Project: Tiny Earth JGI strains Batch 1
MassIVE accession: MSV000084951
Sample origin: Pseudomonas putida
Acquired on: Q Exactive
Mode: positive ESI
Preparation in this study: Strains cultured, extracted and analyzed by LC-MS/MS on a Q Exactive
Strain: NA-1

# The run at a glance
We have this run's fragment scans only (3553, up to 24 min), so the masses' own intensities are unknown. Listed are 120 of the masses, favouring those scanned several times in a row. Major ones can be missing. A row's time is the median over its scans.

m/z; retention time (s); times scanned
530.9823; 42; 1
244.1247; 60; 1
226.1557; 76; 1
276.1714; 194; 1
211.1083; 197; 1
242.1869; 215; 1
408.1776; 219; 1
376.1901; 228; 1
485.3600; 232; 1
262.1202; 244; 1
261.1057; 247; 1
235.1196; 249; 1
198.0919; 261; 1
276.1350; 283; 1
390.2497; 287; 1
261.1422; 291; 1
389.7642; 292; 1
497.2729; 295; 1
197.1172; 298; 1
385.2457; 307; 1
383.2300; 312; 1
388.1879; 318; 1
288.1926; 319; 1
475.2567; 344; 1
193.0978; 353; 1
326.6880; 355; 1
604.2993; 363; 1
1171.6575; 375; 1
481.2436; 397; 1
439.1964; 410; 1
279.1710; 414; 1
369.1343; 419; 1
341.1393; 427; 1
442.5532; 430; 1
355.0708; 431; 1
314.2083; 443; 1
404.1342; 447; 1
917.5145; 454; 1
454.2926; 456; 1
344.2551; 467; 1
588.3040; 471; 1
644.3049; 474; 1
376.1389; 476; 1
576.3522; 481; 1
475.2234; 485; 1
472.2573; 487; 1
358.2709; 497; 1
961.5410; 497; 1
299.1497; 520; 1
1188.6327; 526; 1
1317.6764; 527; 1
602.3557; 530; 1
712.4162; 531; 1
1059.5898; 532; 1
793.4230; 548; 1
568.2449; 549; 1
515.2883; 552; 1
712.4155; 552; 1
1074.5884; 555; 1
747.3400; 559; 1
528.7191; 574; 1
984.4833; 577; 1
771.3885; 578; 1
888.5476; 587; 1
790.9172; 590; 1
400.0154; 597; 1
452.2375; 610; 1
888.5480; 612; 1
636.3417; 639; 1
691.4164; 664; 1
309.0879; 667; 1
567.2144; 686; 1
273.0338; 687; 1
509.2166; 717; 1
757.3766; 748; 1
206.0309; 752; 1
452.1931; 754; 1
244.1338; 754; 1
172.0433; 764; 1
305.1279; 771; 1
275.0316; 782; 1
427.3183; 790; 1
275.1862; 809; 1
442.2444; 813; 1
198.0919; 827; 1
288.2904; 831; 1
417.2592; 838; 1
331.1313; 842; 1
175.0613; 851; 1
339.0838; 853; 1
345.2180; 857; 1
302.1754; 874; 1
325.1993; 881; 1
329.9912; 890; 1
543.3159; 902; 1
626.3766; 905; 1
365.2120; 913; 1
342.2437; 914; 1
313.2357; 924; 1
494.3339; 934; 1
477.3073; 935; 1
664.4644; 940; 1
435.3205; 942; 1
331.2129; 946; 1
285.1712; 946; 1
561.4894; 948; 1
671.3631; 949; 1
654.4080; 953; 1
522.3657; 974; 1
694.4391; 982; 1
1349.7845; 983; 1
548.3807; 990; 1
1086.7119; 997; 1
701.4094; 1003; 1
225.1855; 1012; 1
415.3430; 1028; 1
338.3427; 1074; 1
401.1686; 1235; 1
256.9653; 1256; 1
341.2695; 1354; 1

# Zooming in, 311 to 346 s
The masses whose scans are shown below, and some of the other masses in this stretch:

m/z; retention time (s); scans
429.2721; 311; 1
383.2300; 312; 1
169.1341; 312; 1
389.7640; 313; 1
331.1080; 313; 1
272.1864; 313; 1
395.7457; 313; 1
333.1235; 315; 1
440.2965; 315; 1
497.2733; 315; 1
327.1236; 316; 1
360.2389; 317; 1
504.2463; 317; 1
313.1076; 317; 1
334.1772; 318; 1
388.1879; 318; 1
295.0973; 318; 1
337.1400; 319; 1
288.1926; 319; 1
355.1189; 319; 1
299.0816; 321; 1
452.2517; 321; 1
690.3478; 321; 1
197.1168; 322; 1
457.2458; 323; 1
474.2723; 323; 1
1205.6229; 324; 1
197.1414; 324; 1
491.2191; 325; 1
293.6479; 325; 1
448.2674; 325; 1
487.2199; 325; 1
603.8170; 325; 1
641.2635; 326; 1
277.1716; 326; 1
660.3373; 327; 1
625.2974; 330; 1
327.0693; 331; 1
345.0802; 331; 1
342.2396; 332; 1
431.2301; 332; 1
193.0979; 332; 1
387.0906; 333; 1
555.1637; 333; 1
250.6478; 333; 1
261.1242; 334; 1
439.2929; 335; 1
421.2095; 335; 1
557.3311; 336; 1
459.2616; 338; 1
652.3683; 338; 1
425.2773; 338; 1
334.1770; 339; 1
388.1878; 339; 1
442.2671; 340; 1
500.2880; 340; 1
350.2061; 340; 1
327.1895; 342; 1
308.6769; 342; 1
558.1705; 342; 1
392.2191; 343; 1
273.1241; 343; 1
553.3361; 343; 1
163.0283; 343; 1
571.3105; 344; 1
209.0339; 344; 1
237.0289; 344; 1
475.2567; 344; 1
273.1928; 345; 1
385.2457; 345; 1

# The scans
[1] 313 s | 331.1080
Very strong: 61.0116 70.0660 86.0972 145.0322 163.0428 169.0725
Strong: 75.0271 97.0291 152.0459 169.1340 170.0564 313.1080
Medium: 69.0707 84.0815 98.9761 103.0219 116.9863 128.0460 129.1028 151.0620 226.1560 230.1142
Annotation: Low-mass fragments fit 170.0564 C6H8N3O3+, 169.1340 C9H17N2O+, 169.0725 C6H9N4O2+, 152.0459 C6H6N3O2+, 151.0620 C6H7N4O+, 129.1028 C6H13N2O+, 97.0291 C5H5O2+, 86.0972 C5H12N+, 84.0815 C5H10N+. Formula: undetermined. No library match.

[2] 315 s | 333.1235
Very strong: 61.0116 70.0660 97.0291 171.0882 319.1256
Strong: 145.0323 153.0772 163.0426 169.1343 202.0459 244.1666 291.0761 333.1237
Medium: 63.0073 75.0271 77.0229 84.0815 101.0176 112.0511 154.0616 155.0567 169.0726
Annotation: Mass differences fit C3H6 to 291.0761. Low-mass fragments fit 171.0882 C6H11N4O2+, 169.1343 C9H17N2O+, 169.0726 C6H9N4O2+, 154.0616 C6H8N3O2+, 112.0511 C4H6N3O+, 97.0291 C5H5O2+, 84.0815 C5H10N+. Formula: undetermined. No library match.

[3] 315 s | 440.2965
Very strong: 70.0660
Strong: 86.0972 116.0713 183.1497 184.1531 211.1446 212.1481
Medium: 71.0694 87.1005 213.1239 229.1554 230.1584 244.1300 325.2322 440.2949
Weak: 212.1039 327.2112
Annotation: Likely formula C22H38N4O5 ([M+H]+, ion C22H39N4O5+). The selected precursor is its M+1 isotope peak.

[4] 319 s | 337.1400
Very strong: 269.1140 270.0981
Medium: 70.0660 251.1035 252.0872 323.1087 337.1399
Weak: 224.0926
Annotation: Ranked ion formulas (unconfirmed): C16H21N2O6+, score 0.49. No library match.

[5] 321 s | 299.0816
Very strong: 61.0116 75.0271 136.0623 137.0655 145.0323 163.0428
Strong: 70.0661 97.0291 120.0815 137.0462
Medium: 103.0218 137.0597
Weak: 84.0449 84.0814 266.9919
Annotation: The ion is C11H15N4O4S+.
Fragment ions:
m/z 61.0116 C2H5S+
m/z 70.0661 C4H8N+
m/z 75.0271 C3H7S+
m/z 84.0449 C4H6NO+
m/z 84.0814 C5H10N+
m/z 97.0291 C5H5O2+
m/z 103.0218 C4H7OS+
m/z 120.0815 C8H10N+
m/z 137.0462 C5H5N4O+
m/z 137.0597 C8H9O2+
m/z 145.0323 C6H9O2S+
m/z 163.0428 C6H11O3S+

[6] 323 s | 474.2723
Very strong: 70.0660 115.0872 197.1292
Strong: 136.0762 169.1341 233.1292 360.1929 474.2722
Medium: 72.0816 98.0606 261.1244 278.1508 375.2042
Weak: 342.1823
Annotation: Likely formula C24H35N5O5 ([M+H]+, ion C24H36N5O5+).
Fragment ions:
m/z 70.0660 C4H8N+
m/z 72.0816 C4H10N+
m/z 98.0606 C5H8NO+
m/z 115.0872 C5H11N2O+
m/z 136.0762 C8H10NO+
m/z 169.1341 C9H17N2O+
m/z 197.1292 C10H17N2O2+
m/z 233.1292 C13H17N2O2+
m/z 261.1244 C14H17N2O3+
m/z 278.1508 C14H20N3O3+
m/z 342.1823 C19H24N3O3+
m/z 360.1929 C19H26N3O4+
m/z 375.2042 C19H27N4O4+
m/z 474.2722 precursor
Structure candidates for C24H35N5O5 [M+H]+, most likely first:
CC(C)C(N)C(=O)N1CCCC1C(=O)NC(Cc1ccc(O)cc1)C(=O)N1CCCC1C(N)=O (in silico) (0.06)
CC(C)C(NC(=O)C1CCCN1C(=O)C(N)Cc1ccc(O)cc1)C(=O)N1CCCC1C(N)=O (0.04)
something else (0.90)

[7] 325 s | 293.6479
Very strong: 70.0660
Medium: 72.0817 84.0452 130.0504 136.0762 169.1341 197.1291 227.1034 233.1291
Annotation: Low-mass fragments fit 84.0452 C4H6NO+. Formula: undetermined. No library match.

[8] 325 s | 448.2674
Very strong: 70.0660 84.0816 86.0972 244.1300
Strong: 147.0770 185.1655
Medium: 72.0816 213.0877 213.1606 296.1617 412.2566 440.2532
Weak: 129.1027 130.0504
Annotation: Low-mass fragments fit 147.0770 C5H11N2O3+, 86.0972 C5H12N+, 84.0816 C5H10N+, 72.0816 C4H10N+. Formula: undetermined. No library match.

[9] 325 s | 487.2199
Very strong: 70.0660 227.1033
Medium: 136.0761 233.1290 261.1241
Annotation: The ion is C24H31N4O7+.
Fragment ions:
m/z 70.0660 C4H8N+
m/z 136.0761 C8H10NO+
m/z 227.1033 C10H15N2O4+
m/z 233.1290 C13H17N2O2+
m/z 261.1241 C14H17N2O3+

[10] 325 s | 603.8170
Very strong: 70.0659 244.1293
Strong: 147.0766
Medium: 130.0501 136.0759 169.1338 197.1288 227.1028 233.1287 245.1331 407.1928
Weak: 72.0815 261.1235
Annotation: Low-mass fragments fit 147.0766 C5H11N2O3+, 136.0759 C8H10NO+, 130.0501 C5H8NO3+, 70.0659 C4H8N+. Formula: undetermined. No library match.

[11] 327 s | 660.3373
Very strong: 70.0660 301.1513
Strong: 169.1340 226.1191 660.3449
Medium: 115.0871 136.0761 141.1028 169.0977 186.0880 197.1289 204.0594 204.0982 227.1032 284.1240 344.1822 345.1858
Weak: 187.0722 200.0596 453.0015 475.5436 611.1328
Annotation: Best ion formula, uncertain: C31H46N7O9+.
Fragment ions:
m/z 70.0660 C4H8N+
m/z 115.0871 C5H11N2O+
m/z 136.0761 C8H10NO+
m/z 141.1028 C7H13N2O+
m/z 169.0977 C8H13N2O2+
m/z 169.1340 C9H17N2O+
m/z 186.0880 C7H12N3O3+
m/z 187.0722 C7H11N2O4+
m/z 197.1289 C10H17N2O2+
m/z 204.0982 C7H14N3O4+
m/z 226.1191 C10H16N3O3+
m/z 227.1032 C10H15N2O4+
m/z 344.1822 C15H26N3O6+
m/z 345.1858 C24H25O2+
m/z 660.3449 precursor

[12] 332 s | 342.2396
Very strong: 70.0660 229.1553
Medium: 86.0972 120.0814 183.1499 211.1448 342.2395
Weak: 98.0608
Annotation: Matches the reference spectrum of diprotin A. Formula C17H31N3O4, ion [M+H]+, structure CCC(C)C(N)C(=O)N1CCCC1C(=O)NC(C(=O)O)C(C)CC. Regioisomers cannot be ruled out by MS2.
Fragment ions:
m/z 70.0660 C4H8N+
m/z 86.0972 C5H12N+
m/z 98.0608 C5H8NO+
m/z 183.1499 C10H19N2O+
m/z 211.1448 C11H19N2O2+
m/z 229.1553 C11H21N2O3+
m/z 342.2395 precursor

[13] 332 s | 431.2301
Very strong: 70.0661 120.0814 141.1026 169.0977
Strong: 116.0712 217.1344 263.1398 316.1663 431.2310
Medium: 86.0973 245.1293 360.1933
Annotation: Likely formula C22H30N4O5 ([M+H]+, ion C22H31N4O5+). Likely class: Polypeptides.
Fragment ions:
m/z 70.0661 C4H8N+
m/z 86.0973 C5H12N+
m/z 116.0712 C5H10NO2+
m/z 120.0814 C8H10N+
m/z 141.1026 C7H13N2O+
m/z 169.0977 C8H13N2O2+
m/z 217.1344 C13H17N2O+
m/z 245.1293 C14H17N2O2+
m/z 263.1398 C14H19N2O3+
m/z 316.1663 C17H22N3O3+
m/z 360.1933 C19H26N3O4+
m/z 431.2310 precursor
Structure candidates for C22H30N4O5 [M+H]+, most likely first:
CC(N)C(=O)N1CCCC1C(=O)NC(Cc1ccccc1)C(=O)N1CCCC1C(=O)O (in silico) (0.22)
something else (0.78)

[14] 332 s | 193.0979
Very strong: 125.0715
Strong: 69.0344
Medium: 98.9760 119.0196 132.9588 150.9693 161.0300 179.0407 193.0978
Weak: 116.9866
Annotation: Best ion formula, uncertain: C10H13N2O2+. Possibly formed in the source.
Fragment ions:
m/z 69.0344 C4H5O+
m/z 125.0715 C6H9N2O+
m/z 193.0978 precursor

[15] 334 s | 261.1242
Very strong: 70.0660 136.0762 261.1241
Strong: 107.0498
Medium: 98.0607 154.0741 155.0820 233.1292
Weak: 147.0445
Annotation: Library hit: cyclo(tyrosyl-prolyl); C14H16N2O3; [M+H]+; O=C1C(Cc2ccc(O)cc2)N=C(O)C2CCCN12.
Fragment ions:
m/z 70.0660 C4H8N+ pyrrolinium (proline/pyrrolidine immonium)
m/z 98.0607 C5H8NO+
m/z 107.0498 C7H7O+ hydroxybenzyl
m/z 136.0762 C8H10NO+ tyrosine immonium
m/z 147.0445 C9H7O2+
m/z 155.0820 C7H11N2O2+ (piece *C1N=C(O)C2CCCN2C1=O)
m/z 233.1292 C13H17N2O2+
m/z 261.1241 precursor

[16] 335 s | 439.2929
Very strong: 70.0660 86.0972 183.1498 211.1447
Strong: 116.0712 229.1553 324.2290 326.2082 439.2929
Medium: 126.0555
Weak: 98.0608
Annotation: Likely formula C22H38N4O5 ([M+H]+, ion C22H39N4O5+).
Fragment ions:
m/z 70.0660 C4H8N+
m/z 86.0972 C5H12N+
m/z 98.0608 C5H8NO+
m/z 116.0712 C5H10NO2+
m/z 126.0555 C6H8NO2+
m/z 183.1498 C10H19N2O+
m/z 211.1447 C11H19N2O2+
m/z 229.1553 C11H21N2O3+
m/z 324.2290 C17H30N3O3+
m/z 326.2082 C16H28N3O4+
m/z 439.2929 precursor
Structure candidates for C22H38N4O5 [M+H]+, most likely first:
CC(C)CC(N)C(=O)N1CCCC1C(=O)N1CCCC1C(=O)NC(CC(C)C)C(=O)O (0.04)
CCC(C)C(NC(=O)C1CCCN1C(=O)C1CCCN1C(=O)C(N)CC(C)C)C(=O)O (in silico) (0.04)
CCC(C)C(N)C(=O)N1CCCC1C(=O)N1CCCC1C(=O)NC(C(=O)O)C(C)CC (in silico) (0.03)
CCC(C)C(N)C(=O)N1CCCC1C(=O)N1CCCC1C(=O)NC(CC(C)C)C(=O)O (in silico) (0.03)
something else (0.86)

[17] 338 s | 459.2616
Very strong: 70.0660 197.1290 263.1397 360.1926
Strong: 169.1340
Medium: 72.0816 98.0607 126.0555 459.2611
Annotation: Likely formula C24H34N4O5 ([M+H]+, ion C24H35N4O5+).
Fragment ions:
m/z 70.0660 C4H8N+
m/z 72.0816 C4H10N+
m/z 98.0607 C5H8NO+
m/z 126.0555 C6H8NO2+
m/z 169.1340 C9H17N2O+
m/z 197.1290 C10H17N2O2+
m/z 263.1397 C14H19N2O3+
m/z 360.1926 C19H26N3O4+
m/z 459.2611 precursor
Structure candidates for C24H34N4O5 [M+H]+, most likely first:
CC(C)C(N)C(=O)N1CCCC1C(=O)N1CCCC1C(=O)NC(Cc1ccccc1)C(=O)O (in silico) (0.22)
something else (0.78)

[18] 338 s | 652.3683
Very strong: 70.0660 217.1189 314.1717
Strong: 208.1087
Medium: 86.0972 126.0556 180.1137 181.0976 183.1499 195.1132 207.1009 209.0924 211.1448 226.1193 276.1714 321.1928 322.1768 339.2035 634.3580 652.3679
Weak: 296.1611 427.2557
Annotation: Likely formula C30H49N7O9 ([M+H]+, ion C30H50N7O9+). Likely class: Polypeptides.
Fragment ions:
m/z 70.0660 C4H8N+
m/z 86.0972 C5H12N+
m/z 126.0556 C6H8NO2+
m/z 180.1137 C9H14N3O+
m/z 181.0976 C9H13N2O2+
m/z 183.1499 C10H19N2O+
m/z 195.1132 C10H15N2O2+
m/z 208.1087 C10H14N3O2+
m/z 209.0924 C10H13N2O3+
m/z 211.1448 C11H19N2O2+
m/z 217.1189 C9H17N2O4+
m/z 226.1193 C10H16N3O3+
m/z 276.1714 C15H22N3O2+
m/z 296.1611 C14H22N3O4+
m/z 314.1717 C14H24N3O5+
m/z 322.1768 C16H24N3O4+
m/z 634.3580 C30H48N7O8+
m/z 652.3679 precursor
Structure candidates for C30H49N7O9 [M+H]+, most likely first:
CC(C)CC(NC(=O)C1CCCN1C(=O)C(N)CCC(N)=O)C(=O)N1CCCC1C(=O)N1CCCC1C(=O)NC(C(=O)O)C(C)O (in silico) (0.16)
something else (0.84)

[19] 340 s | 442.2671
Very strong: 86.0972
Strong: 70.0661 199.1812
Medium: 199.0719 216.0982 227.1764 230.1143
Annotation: Likely formula C20H35N5O6 ([M+H]+, ion C20H36N5O6+).
Fragment ions:
m/z 70.0661 C4H8N+
m/z 86.0972 C5H12N+
m/z 199.0719 C8H11N2O4+
m/z 199.1812 C11H23N2O+
m/z 216.0982 C8H14N3O4+
m/z 227.1764 C12H23N2O2+
m/z 230.1143 C9H16N3O4+

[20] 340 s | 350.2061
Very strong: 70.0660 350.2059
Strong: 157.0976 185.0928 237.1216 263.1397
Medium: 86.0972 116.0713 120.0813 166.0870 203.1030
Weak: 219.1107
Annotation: Likely formula C16H29N3O4 ([M+Na]+, ion C16H29N3NaO4+).
Fragment ions:
m/z 70.0660 C4H8N+
m/z 86.0972 C5H12N+
m/z 116.0713 C5H10NO2+
m/z 120.0813 C8H10N+
m/z 157.0976 C7H13N2O2+
m/z 166.0870 C9H12NO2+
m/z 185.0928 C8H13N2O3+
m/z 203.1030 C8H15N2O4+
m/z 219.1107 C10H16N2NaO2+
m/z 237.1216 C10H18N2NaO3+
m/z 263.1397 C14H19N2O3+
m/z 350.2059 precursor
Structure candidates for C16H29N3O4 [M+Na]+, most likely first:
Ile-Pro-Val, CCC(C)C(N)C(=O)N1CCCC1C(=O)NC(C(=O)O)C(C)C (0.08)
Diprotin B, CC(C)CC(NC(=O)C1CCCN1C(=O)C(N)C(C)C)C(=O)O (0.04)
CCC(C)C(NC(=O)C1CCCN1C(=O)C(N)C(C)C)C(=O)O (0.04)
something else (0.84)

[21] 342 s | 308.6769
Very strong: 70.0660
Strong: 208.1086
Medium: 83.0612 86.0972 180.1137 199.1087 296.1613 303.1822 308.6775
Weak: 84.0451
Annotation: Low-mass fragments fit 86.0972 C5H12N+, 83.0612 C4H7N2+. Formula: undetermined. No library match.

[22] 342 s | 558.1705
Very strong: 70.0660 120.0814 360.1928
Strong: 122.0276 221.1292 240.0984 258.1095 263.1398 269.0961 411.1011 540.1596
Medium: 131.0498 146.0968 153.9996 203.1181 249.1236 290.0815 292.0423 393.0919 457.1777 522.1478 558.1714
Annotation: Best ion formula, uncertain: C22H32N5O8S2+.
Fragment ions:
m/z 70.0660 C4H8N+
m/z 120.0814 C8H10N+
m/z 122.0276 C3H8NO2S+
m/z 131.0498 C9H7O+
m/z 146.0968 C10H12N+
m/z 203.1181 C12H15N2O+
m/z 221.1292 C12H17N2O2+
m/z 240.0984 C10H14N3O4+
m/z 249.1236 C13H17N2O3+
m/z 263.1398 C14H19N2O3+
m/z 269.0961 C12H17N2O3S+
m/z 457.1777 C19H29N4O7S+
m/z 540.1596 C22H30N5O7S2+
m/z 558.1714 precursor

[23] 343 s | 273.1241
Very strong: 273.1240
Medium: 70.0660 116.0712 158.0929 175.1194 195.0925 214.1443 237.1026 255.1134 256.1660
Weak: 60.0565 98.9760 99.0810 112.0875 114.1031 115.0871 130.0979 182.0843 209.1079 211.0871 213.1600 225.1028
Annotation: Likely formula C15H16N2O3 ([M+H]+, ion C15H17N2O3+).
Fragment ions:
m/z 70.0660 C4H8N+
m/z 99.0810 C6H11O+
m/z 115.0871 C5H11N2O+
m/z 116.0712 C5H10NO2+
m/z 182.0843 C12H10N2+•
m/z 195.0925 C13H11N2+
m/z 209.1079 C14H13N2+
m/z 211.0871 C13H11N2O+
m/z 225.1028 C14H13N2O+
m/z 237.1026 C15H13N2O+
m/z 255.1134 C15H15N2O2+
m/z 273.1240 precursor
Structure candidates for C15H16N2O3 [M+H]+, most likely first:
4-(9H-Pyrido[3,4-b]indol-1-yl)-1,2,4-butanetriol, OCC(O)CC(O)c1nccc2c1[nH]c1ccccc12 (0.10)
OCC(O)C(O)Cc1nccc2c1[nH]c1ccccc12 (in silico) (0.03)
something else (0.87)

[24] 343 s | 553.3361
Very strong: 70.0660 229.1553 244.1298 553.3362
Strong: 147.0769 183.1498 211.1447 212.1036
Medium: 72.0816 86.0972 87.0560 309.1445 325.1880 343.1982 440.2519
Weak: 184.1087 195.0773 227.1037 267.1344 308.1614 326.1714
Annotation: Tentatively CC(C)CC(N)C(=O)N1CCCC1C(=O)NC(C(=O)N1CCCC1C(=O)NC(CCC(N)=O)C(=O)O)C(C)C or a related isomer (C26H44N6O7, [M+H]+).
Fragment ions:
m/z 70.0660 C4H8N+
m/z 72.0816 C4H10N+
m/z 86.0972 C5H12N+
m/z 87.0560 C3H7N2O+
m/z 147.0769 C5H11N2O3+
m/z 183.1498 C10H19N2O+
m/z 184.1087 C8H14N3O2+
m/z 195.0773 C9H11N2O3+
m/z 211.1447 C11H19N2O2+
m/z 212.1036 C9H14N3O3+
m/z 227.1037 C10H15N2O4+
m/z 229.1553 C11H21N2O3+
m/z 244.1298 C10H18N3O4+
m/z 267.1344 C13H19N2O4+
m/z 308.1614 C15H22N3O4+
m/z 325.1880 C15H25N4O4+
m/z 343.1982 C15H27N4O5+
m/z 440.2519 C20H34N5O6+
m/z 553.3362 precursor
Structure candidates for C26H44N6O7 [M+H]+, most likely first:
CC(C)CC(N)C(=O)N1CCCC1C(=O)NC(C(=O)N1CCCC1C(=O)NC(CCC(N)=O)C(=O)O)C(C)C (0.32)
something else (0.68)

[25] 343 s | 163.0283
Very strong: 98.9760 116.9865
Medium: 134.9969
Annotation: Reads as inorganic or metal-containing ion.

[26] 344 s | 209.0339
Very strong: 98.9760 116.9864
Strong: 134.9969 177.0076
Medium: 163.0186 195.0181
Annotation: Probably not a sample metabolite as such: calcium adduct ion, CaC5H13O6+.

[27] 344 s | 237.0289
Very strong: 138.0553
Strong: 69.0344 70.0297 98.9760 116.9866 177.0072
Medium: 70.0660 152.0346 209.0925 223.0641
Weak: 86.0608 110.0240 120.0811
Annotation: Reads as siloxane background ion. This scan alone may not settle the call.

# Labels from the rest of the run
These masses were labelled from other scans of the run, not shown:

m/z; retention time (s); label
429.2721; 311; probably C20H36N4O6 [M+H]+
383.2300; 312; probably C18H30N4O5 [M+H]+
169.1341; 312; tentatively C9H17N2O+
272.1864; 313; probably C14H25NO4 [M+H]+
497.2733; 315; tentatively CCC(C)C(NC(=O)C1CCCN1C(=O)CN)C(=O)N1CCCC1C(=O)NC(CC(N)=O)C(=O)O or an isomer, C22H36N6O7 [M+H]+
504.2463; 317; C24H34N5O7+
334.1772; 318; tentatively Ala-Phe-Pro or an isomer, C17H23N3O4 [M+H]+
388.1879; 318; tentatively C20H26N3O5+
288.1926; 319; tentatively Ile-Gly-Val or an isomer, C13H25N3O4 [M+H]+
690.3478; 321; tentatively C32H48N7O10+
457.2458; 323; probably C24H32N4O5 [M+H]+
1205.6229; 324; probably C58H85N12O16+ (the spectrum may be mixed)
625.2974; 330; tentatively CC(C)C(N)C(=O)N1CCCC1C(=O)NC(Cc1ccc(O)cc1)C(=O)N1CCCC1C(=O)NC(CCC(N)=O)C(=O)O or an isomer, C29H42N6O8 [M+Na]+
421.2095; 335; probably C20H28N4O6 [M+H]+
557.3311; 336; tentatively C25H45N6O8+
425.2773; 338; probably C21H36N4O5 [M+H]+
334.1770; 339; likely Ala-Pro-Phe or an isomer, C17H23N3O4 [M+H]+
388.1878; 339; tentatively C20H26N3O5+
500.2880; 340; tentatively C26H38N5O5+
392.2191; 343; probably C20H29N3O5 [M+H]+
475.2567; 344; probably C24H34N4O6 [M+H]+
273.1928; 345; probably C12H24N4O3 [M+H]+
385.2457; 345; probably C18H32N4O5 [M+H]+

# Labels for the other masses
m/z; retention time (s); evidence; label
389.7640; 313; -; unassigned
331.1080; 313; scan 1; unassigned
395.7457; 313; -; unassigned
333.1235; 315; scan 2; unassigned
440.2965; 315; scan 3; perhaps an isotope peak of C22H39N4O5+
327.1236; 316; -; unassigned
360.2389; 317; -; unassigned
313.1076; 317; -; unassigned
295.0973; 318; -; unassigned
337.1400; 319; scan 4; unassigned
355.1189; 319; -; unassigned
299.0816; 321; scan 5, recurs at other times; C11H15N4O4S+ (perhaps background, or a peak's tail)
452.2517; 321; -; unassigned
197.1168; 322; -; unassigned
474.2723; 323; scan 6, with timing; probably [M+NH4]+ of the molecule that gives 457.2458 (C24H32N4O5)
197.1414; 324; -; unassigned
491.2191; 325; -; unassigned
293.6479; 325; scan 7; unassigned
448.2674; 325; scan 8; unassigned
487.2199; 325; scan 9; C24H31N4O7+
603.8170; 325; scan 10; unassigned
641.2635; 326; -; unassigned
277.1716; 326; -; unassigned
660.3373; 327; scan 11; tentatively C31H46N7O9+
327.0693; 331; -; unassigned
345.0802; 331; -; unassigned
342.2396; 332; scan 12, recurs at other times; putatively diprotin A or an isomer, C17H31N3O4 [M+H]+ (perhaps background, or a peak's tail)
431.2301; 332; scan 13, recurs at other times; probably C22H30N4O5 [M+H]+ (perhaps background, or a peak's tail)
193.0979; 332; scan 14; tentatively C10H13N2O2+
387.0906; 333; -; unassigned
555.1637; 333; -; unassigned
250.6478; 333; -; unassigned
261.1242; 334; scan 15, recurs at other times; putatively cyclo(tyrosyl-prolyl), C14H16N2O3 [M+H]+ (perhaps background, or a peak's tail)
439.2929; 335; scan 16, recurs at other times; probably C22H38N4O5 [M+H]+ (perhaps background, or a peak's tail)
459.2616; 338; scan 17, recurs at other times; probably C24H34N4O5 [M+H]+ (perhaps background, or a peak's tail)
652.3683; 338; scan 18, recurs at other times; probably C30H49N7O9 [M+H]+ (perhaps background, or a peak's tail)
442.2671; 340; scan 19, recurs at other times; probably C20H35N5O6 [M+H]+ (perhaps background, or a peak's tail)
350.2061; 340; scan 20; probably C16H29N3O4 [M+Na]+
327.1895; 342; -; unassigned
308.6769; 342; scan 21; unassigned
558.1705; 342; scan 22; tentatively C22H32N5O8S2+
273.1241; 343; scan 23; probably C15H16N2O3 [M+H]+
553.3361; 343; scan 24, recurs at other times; tentatively CC(C)CC(N)C(=O)N1CCCC1C(=O)NC(C(=O)N1CCCC1C(=O)NC(CCC(N)=O)C(=O)O)C(C)C or an isomer, C26H44N6O7 [M+H]+ (perhaps background, or a peak's tail)
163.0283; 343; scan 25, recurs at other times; probably an inorganic or metal-containing ion (perhaps background, or a peak's tail)
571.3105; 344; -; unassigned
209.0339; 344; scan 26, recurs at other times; probably a calcium adduct ion (perhaps background, or a peak's tail)
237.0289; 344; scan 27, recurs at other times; probably a siloxane background ion (perhaps background, or a peak's tail)

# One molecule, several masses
- At 323 s, 2 masses probably come from one molecule, C24H32N4O5: 457.2458 [M+H]+ and 474.2723 [M+NH4]+.